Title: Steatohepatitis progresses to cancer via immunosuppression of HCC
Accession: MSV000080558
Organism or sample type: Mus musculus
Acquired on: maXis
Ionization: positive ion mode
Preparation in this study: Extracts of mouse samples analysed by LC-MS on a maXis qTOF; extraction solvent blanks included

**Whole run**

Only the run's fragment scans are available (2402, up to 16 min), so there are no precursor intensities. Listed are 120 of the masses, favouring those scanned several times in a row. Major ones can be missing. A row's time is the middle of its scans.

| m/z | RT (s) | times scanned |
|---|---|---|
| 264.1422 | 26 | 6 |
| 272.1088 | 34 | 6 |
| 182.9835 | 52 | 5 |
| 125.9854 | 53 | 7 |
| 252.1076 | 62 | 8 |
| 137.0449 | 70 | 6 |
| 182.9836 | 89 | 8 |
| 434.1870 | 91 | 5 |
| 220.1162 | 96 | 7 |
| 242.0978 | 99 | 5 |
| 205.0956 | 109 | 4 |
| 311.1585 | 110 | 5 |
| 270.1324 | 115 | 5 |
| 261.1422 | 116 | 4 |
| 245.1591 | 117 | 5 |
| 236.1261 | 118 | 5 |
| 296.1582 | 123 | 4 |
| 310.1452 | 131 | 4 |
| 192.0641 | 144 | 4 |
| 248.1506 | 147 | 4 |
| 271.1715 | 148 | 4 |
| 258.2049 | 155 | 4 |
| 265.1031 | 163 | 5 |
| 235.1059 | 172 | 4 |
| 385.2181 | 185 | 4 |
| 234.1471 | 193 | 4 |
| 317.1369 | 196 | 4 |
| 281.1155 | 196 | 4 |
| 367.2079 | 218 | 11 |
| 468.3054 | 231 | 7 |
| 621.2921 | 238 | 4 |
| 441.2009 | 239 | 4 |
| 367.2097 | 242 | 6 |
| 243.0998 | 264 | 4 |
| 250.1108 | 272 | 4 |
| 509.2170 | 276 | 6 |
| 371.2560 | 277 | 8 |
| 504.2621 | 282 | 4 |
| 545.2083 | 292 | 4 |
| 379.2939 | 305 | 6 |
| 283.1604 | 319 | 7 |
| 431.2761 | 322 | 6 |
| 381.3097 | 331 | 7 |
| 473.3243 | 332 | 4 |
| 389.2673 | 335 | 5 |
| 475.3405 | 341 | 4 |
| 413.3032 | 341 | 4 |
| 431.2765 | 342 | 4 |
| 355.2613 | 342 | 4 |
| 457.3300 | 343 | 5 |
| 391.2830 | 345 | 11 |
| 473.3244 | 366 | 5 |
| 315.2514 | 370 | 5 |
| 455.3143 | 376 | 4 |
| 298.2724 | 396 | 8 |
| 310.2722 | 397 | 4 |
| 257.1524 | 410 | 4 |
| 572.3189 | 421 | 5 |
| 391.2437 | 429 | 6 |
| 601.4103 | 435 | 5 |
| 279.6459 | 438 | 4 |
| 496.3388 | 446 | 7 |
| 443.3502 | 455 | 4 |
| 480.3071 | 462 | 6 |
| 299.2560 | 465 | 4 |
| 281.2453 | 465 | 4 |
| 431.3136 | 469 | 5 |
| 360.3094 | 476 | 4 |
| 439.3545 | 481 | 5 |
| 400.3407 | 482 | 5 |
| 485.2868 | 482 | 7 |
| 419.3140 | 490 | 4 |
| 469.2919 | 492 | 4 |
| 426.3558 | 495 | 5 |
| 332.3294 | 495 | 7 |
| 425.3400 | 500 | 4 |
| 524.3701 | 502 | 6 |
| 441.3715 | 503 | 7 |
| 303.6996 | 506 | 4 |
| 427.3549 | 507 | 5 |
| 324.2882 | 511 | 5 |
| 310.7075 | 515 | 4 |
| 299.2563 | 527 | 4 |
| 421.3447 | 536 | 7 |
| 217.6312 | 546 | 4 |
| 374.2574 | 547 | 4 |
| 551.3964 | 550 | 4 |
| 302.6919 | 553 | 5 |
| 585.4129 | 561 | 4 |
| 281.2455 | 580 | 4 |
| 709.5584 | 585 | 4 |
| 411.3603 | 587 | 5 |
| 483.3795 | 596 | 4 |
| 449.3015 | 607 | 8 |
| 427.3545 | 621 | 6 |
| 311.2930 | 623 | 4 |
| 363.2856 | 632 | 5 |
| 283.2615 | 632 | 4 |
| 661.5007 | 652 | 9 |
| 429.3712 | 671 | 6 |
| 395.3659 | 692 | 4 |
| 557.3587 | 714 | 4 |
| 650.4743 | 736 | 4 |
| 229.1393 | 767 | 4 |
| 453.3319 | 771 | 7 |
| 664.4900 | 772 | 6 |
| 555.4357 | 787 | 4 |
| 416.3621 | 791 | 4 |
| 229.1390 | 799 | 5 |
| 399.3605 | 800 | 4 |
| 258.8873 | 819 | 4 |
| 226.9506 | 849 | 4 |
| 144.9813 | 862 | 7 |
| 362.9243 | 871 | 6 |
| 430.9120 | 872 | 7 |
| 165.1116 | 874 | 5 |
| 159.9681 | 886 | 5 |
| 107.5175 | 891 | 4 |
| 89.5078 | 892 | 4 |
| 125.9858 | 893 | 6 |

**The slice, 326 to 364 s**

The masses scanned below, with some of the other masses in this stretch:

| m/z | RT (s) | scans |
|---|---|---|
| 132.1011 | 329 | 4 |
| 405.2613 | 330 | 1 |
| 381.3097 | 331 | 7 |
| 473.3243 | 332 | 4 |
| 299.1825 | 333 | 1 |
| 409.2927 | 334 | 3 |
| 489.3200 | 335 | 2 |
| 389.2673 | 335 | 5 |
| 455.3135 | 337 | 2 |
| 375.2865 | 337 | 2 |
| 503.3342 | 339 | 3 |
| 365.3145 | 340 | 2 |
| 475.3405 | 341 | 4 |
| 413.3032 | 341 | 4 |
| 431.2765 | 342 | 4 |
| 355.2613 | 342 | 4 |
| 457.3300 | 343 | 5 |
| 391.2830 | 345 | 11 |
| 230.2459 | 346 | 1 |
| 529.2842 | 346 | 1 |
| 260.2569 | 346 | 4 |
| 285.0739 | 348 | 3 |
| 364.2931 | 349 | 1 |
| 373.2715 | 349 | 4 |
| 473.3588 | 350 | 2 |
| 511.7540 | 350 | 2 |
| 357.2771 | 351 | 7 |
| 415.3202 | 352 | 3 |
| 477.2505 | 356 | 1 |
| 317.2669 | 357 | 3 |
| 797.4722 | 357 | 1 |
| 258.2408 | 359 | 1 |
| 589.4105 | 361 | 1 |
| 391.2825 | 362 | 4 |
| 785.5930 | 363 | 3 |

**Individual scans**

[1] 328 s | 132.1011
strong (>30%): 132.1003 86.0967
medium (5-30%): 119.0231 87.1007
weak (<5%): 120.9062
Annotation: Likely formula C6H13NO2 ([M+H]+, ion C6H14NO2+).
Peak formulas, by exact mass:
- 132.1003 precursor
- 86.0967 C5H12N+
Ranked candidates for C6H13NO2 [M+H]+:
- Leucine, CC(C)CC(N)C(=O)O (30%)
- other (70%)

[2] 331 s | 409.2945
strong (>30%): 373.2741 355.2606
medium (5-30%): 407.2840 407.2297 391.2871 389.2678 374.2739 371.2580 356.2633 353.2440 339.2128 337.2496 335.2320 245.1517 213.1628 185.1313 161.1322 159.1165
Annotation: Formula C24H40O5, ion [M+H]+. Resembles Muricholic acid (CC(CCC(=O)O)C1CCC2C3C(O)C(O)C4CC(O)CCC4(C)C3CCC12C) but not peak for peak; possibly an isomer. The isomer cholic acid (CC(CCC(=O)O)C1CCC2C3C(O)CC4CC(O)CCC4(C)C3CC(O)C12C) fits about as well.
Peak formulas, by exact mass:
- 391.2871 C24H39O4+
- 373.2741 C24H37O3+
- 355.2606 C24H35O2+
- 337.2496 C24H33O+
- 161.1322 C12H17+
- 159.1165 C12H15+

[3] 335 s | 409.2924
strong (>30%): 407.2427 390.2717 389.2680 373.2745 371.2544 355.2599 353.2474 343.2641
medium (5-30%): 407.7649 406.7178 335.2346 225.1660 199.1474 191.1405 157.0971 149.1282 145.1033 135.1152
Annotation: Best ion formula, uncertain: C24H41O5+.

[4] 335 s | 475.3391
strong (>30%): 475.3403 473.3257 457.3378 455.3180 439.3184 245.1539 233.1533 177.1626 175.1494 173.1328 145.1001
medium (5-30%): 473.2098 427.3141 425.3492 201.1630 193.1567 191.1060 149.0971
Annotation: The ion is C29H47O5+. A better scan would help confirm this.

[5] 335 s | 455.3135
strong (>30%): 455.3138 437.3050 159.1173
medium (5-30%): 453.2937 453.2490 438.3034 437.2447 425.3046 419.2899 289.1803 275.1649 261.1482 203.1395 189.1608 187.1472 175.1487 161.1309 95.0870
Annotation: The ion is C29H43O4+.
Peak formulas, by exact mass:
- 455.3138 precursor
- 437.3050 C29H41O3+
- 425.3046 C28H41O3+
- 419.2899 C29H39O2+
- 289.1803 C18H25O3+
- 275.1649 C17H23O3+
- 261.1482 C16H21O3+
- 187.1472 C14H19+
- 175.1487 C13H19+
- 161.1309 C12H17+
- 159.1173 C12H15+
- 95.0870 C7H11+

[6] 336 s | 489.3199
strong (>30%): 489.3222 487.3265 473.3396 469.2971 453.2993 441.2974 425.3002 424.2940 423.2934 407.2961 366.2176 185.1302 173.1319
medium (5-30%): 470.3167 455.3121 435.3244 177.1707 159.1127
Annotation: Best ion formula, uncertain: C29H45O6+. Some main peaks are unassigned, so the spectrum may be mixed.

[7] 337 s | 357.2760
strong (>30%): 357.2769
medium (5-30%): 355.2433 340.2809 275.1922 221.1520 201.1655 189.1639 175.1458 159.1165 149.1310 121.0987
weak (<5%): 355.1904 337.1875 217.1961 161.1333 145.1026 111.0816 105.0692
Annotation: The ion is C24H37O2+. A better scan would help confirm this.

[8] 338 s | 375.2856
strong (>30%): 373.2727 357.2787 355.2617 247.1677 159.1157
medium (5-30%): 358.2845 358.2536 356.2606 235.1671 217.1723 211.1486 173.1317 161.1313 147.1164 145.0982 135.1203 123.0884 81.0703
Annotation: The ion is C24H39O3+. A better scan would help confirm this.

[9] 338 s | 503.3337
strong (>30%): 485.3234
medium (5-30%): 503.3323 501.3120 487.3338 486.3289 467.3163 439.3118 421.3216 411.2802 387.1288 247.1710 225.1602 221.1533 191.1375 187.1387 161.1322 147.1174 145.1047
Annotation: The ion is C30H47O6+. A better scan would help confirm this.
Peak formulas, by exact mass:
- 503.3323 precursor
- 485.3234 C30H45O5+
- 467.3163 C30H43O4+
- 247.1710 C16H23O2+
- 221.1533 C14H21O2+
- 161.1322 C12H17+
- 147.1174 C11H15+
Ranked candidates for C30H46O6 [M+H]+:
- ilexgeninA, CC1CCC2(C(=O)O)CCC3(C)C(=CCC4C5(C)CCC(O)C(C)(C(=O)O)C5CCC43C)C2C1(C)O (19%)
- 1-Hydroxy-2-oxopomolic acid, CC1CCC2(C(=O)O)CCC3(C)C(=CCC4C5(C)C(O)C(=O)C(O)C(C)(C)C5CCC43C)C2C1(C)O (4%)
- other (77%)

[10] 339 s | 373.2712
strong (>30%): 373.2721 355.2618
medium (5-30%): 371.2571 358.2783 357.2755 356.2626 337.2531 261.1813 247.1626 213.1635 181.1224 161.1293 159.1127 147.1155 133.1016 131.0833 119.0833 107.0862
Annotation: Best ion formula, uncertain: C24H37O3+.

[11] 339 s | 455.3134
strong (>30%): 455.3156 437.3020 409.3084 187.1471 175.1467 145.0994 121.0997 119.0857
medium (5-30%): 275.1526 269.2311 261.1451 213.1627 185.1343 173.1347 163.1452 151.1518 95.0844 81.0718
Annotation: The ion is C29H43O4+. A better scan would help confirm this.

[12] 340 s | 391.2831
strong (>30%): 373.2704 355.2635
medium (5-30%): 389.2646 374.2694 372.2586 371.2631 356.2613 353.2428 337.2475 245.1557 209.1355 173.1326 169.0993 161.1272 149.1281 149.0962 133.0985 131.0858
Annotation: The ion is C24H39O4+.
Peak formulas, by exact mass:
- 373.2704 C24H37O3+
- 355.2635 C24H35O2+
- 245.1557 C16H21O2+
- 173.1326 C13H17+
- 169.0993 C13H13+
- 149.0962 C10H13O+
- 131.0858 C10H11+

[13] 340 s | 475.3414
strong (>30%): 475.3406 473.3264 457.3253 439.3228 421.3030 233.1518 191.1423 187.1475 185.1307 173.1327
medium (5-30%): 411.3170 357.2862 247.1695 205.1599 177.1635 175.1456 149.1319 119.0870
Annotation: The ion is C29H47O5+.

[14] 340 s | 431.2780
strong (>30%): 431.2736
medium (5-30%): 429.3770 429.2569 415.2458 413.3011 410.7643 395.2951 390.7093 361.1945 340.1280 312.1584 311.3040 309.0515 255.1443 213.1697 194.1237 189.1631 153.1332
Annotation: Best ion formula, uncertain: C24H40NaO5+. A better scan would help confirm this.

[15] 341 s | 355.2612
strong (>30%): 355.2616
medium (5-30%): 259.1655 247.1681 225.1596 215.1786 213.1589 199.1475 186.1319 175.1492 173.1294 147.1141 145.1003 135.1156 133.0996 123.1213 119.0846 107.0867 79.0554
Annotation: Best ion formula, uncertain: C24H35O2+.

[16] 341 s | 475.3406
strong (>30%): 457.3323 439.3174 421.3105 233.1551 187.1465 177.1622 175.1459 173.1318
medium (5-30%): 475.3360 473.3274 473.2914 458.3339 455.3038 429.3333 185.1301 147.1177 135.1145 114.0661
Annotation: Likely formula C29H46O5 ([M+H]+, ion C29H47O5+).
Peak formulas, by exact mass:
- 475.3360 precursor
- 457.3323 C29H45O4+
- 439.3174 C29H43O3+
- 429.3333 C28H45O3+
- 421.3105 C29H41O2+
- 233.1551 C15H21O2+
- 187.1465 C14H19+
- 177.1622 C13H21+
- 173.1318 C13H17+
- 147.1177 C11H15+

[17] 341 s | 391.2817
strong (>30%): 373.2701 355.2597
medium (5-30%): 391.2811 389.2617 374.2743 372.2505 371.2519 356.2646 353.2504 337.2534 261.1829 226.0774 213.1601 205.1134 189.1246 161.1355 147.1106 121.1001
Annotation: Best ion formula, uncertain: C24H39O4+.
Peak formulas, by exact mass:
- 391.2811 precursor
- 373.2701 C24H37O3+
- 355.2597 C24H35O2+
- 337.2534 C24H33O+
- 261.1829 C17H25O2+
- 121.1001 C9H13+

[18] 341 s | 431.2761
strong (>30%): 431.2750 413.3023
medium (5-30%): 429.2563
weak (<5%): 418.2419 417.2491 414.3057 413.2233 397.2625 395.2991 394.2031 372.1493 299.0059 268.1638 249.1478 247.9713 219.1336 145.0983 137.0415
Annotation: The ion is C24H40NaO5+. A better scan would help confirm this.

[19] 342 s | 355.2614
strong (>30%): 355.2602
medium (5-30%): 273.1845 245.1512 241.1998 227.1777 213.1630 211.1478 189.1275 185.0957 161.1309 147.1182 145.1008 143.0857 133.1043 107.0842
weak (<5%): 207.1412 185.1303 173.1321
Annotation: Best ion formula, uncertain: C24H35O2+. Class: Steroids and steroid derivatives.
Peak formulas, by exact mass:
- 355.2602 precursor
- 273.1845 C18H25O2+
- 245.1512 C16H21O2+
- 227.1777 C17H23+
- 213.1630 C16H21+
- 211.1478 C16H19+
- 189.1275 C13H17O+
- 185.1303 C14H17+
- 185.0957 C13H13O+
- 173.1321 C13H17+
- 161.1309 C12H17+
- 147.1182 C11H15+
- 145.1008 C11H13+
- 143.0857 C11H11+
- 107.0842 C8H11+

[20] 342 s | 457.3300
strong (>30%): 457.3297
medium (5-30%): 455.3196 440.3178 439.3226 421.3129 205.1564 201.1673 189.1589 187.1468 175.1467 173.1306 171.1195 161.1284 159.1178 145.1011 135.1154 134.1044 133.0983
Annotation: Appears at about the same time as scan 16, and together they fit one molecule, C29H46O5, as [M+H]+ there and [M+H-H2O]+ here. The ion is then C29H45O4+.

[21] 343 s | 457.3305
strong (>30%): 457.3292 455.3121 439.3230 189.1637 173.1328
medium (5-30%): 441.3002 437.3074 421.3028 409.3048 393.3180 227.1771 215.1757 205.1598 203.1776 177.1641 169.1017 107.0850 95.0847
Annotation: Appears at about the same time as scan 16, and the two masses fit one molecule, C29H46O5, as [M+H]+ there and [M+H-H2O]+ here. So this ion is probably C29H45O4+.
Peak formulas, by exact mass:
- 457.3292 precursor
- 441.3002 C28H41O4+
- 439.3230 C29H43O3+
- 393.3180 C28H41O+
- 227.1771 C17H23+
- 205.1598 C14H21O+
- 203.1776 C15H23+
- 189.1637 C14H21+
- 177.1641 C13H21+
- 173.1328 C13H17+
- 169.1017 C13H13+
- 107.0850 C8H11+
- 95.0847 C7H11+

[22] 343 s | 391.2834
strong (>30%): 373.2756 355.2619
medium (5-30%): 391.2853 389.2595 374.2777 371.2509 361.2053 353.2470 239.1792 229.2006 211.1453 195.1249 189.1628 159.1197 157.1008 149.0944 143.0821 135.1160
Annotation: The ion is C24H39O4+.

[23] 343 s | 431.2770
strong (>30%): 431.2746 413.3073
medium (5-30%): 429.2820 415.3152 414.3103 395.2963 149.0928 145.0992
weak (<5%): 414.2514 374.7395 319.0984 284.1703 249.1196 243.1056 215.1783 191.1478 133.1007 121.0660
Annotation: Best ion formula, uncertain: C24H40NaO5+. A better scan would help confirm this.

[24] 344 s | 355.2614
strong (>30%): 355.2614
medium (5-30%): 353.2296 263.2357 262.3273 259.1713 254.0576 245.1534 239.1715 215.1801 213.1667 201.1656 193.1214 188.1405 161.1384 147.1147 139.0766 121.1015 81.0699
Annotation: The ion is C24H35O2+. A better scan would help confirm this.

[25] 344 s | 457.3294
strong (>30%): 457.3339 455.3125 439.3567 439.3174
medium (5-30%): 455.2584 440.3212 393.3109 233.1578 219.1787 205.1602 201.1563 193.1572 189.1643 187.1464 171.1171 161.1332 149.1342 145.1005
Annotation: Comes out with scan 16, and the two masses fit one molecule, C29H46O5, as [M+H]+ there and [M+H-H2O]+ here. So this ion is probably C29H45O4+.

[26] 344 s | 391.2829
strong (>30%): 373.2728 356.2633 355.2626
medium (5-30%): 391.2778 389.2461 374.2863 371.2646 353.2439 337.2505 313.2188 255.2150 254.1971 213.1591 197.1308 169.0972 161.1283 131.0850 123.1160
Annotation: The ion is C24H39O4+.
Peak formulas, by exact mass:
- 373.2728 C24H37O3+
- 355.2626 C24H35O2+
- 337.2505 C24H33O+
- 313.2188 C21H29O2+
- 197.1308 C15H17+
- 131.0850 C10H11+
- 123.1160 C9H15+

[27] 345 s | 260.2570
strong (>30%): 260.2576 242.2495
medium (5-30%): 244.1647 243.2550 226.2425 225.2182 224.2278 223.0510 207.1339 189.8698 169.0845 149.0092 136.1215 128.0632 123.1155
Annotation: Best ion formula, uncertain: C15H34NO2+. A better scan would help confirm this.
Peak formulas, by exact mass:
- 260.2576 precursor
- 242.2495 C15H32NO+
- 123.1155 C9H15+

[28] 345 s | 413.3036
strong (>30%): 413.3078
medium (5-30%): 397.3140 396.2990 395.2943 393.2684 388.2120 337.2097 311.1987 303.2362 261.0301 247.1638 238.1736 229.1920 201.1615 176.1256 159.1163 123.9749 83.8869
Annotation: Best ion formula, uncertain: C27H41O3+.

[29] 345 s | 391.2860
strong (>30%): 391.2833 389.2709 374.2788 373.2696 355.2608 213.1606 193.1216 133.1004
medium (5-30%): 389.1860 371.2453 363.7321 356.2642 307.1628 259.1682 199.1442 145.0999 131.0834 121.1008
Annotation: Best ion formula, uncertain: C24H39O4+.

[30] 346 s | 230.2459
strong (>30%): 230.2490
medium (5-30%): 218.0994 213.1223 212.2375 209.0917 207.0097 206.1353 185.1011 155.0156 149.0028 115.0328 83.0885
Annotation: Best ion formula, uncertain: C14H32NO+. A better scan would help confirm this.

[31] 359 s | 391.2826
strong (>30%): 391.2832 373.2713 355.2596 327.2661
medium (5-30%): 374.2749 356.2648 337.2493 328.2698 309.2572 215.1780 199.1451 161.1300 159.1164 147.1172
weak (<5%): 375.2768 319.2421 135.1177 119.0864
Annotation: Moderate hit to 12-Ketolithocholic acid, CC(CCC(=O)O)C1CCC2C3CCC4CC(O)CCC4(C)C3CC(=O)C12C; C24H38O4 as [M+H]+. The formula is firmer than the structure. Ambiguous: 3a,7k-chenodeoxy-cholic-acid (CC(CCC(=O)O)C1CCC2C3C(=O)CC4CC(O)CCC4(C)C3CCC12C) fits too.
Peak formulas, by exact mass:
- 391.2832 precursor
- 373.2713 C24H37O3+
- 355.2596 C24H35O2+
- 337.2493 C24H33O+
- 309.2572 C23H33+

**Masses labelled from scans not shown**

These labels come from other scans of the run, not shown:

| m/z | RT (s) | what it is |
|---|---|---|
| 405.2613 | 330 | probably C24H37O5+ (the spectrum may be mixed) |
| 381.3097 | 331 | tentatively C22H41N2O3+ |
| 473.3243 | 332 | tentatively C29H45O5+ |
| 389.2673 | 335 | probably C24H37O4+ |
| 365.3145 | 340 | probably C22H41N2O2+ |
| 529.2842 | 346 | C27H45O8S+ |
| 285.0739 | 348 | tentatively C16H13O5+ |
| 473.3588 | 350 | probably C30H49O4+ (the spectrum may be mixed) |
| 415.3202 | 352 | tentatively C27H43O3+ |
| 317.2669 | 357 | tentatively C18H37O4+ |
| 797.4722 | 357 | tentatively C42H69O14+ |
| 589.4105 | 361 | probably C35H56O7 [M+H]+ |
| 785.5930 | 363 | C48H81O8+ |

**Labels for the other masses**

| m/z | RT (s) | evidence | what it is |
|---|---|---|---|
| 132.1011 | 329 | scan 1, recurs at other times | probably C6H13NO2 [M+H]+ (perhaps background, or a peak's tail) |
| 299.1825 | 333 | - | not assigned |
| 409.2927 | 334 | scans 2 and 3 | tentatively Muricholic acid or an isomer, C24H40O5 [M+H]+ |
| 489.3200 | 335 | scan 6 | tentatively C29H45O6+ (the spectrum may be mixed) |
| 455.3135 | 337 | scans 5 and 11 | C29H43O4+ |
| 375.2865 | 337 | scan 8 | probably C24H39O3+ |
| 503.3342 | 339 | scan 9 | probably C30H47O6+ |
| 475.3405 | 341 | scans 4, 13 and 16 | probably C29H46O5 [M+H]+ |
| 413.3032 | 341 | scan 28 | tentatively C27H41O3+ |
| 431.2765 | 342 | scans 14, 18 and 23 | tentatively C24H40NaO5+ |
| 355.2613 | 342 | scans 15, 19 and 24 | tentatively C24H35O2+ |
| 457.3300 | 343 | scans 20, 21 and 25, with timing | probably [M+H-H2O]+ of the molecule that gives 475.3405 (C29H46O5) |
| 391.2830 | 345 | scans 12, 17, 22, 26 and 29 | C24H39O4+ |
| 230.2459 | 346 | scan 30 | tentatively C14H32NO+ |
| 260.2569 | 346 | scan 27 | tentatively C15H34NO2+ |
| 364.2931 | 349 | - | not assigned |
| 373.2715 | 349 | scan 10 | tentatively C24H37O3+ |
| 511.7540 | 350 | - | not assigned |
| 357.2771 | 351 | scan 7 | probably C24H37O2+ |
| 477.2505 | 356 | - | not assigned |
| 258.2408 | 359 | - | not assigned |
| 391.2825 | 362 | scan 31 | tentatively 12-Ketolithocholic acid or an isomer, C24H38O4 [M+H]+ |

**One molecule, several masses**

- At 341 s, 2 masses probably come from one molecule, C29H46O5: 475.3405 [M+H]+ and 457.3300 [M+H-H2O]+.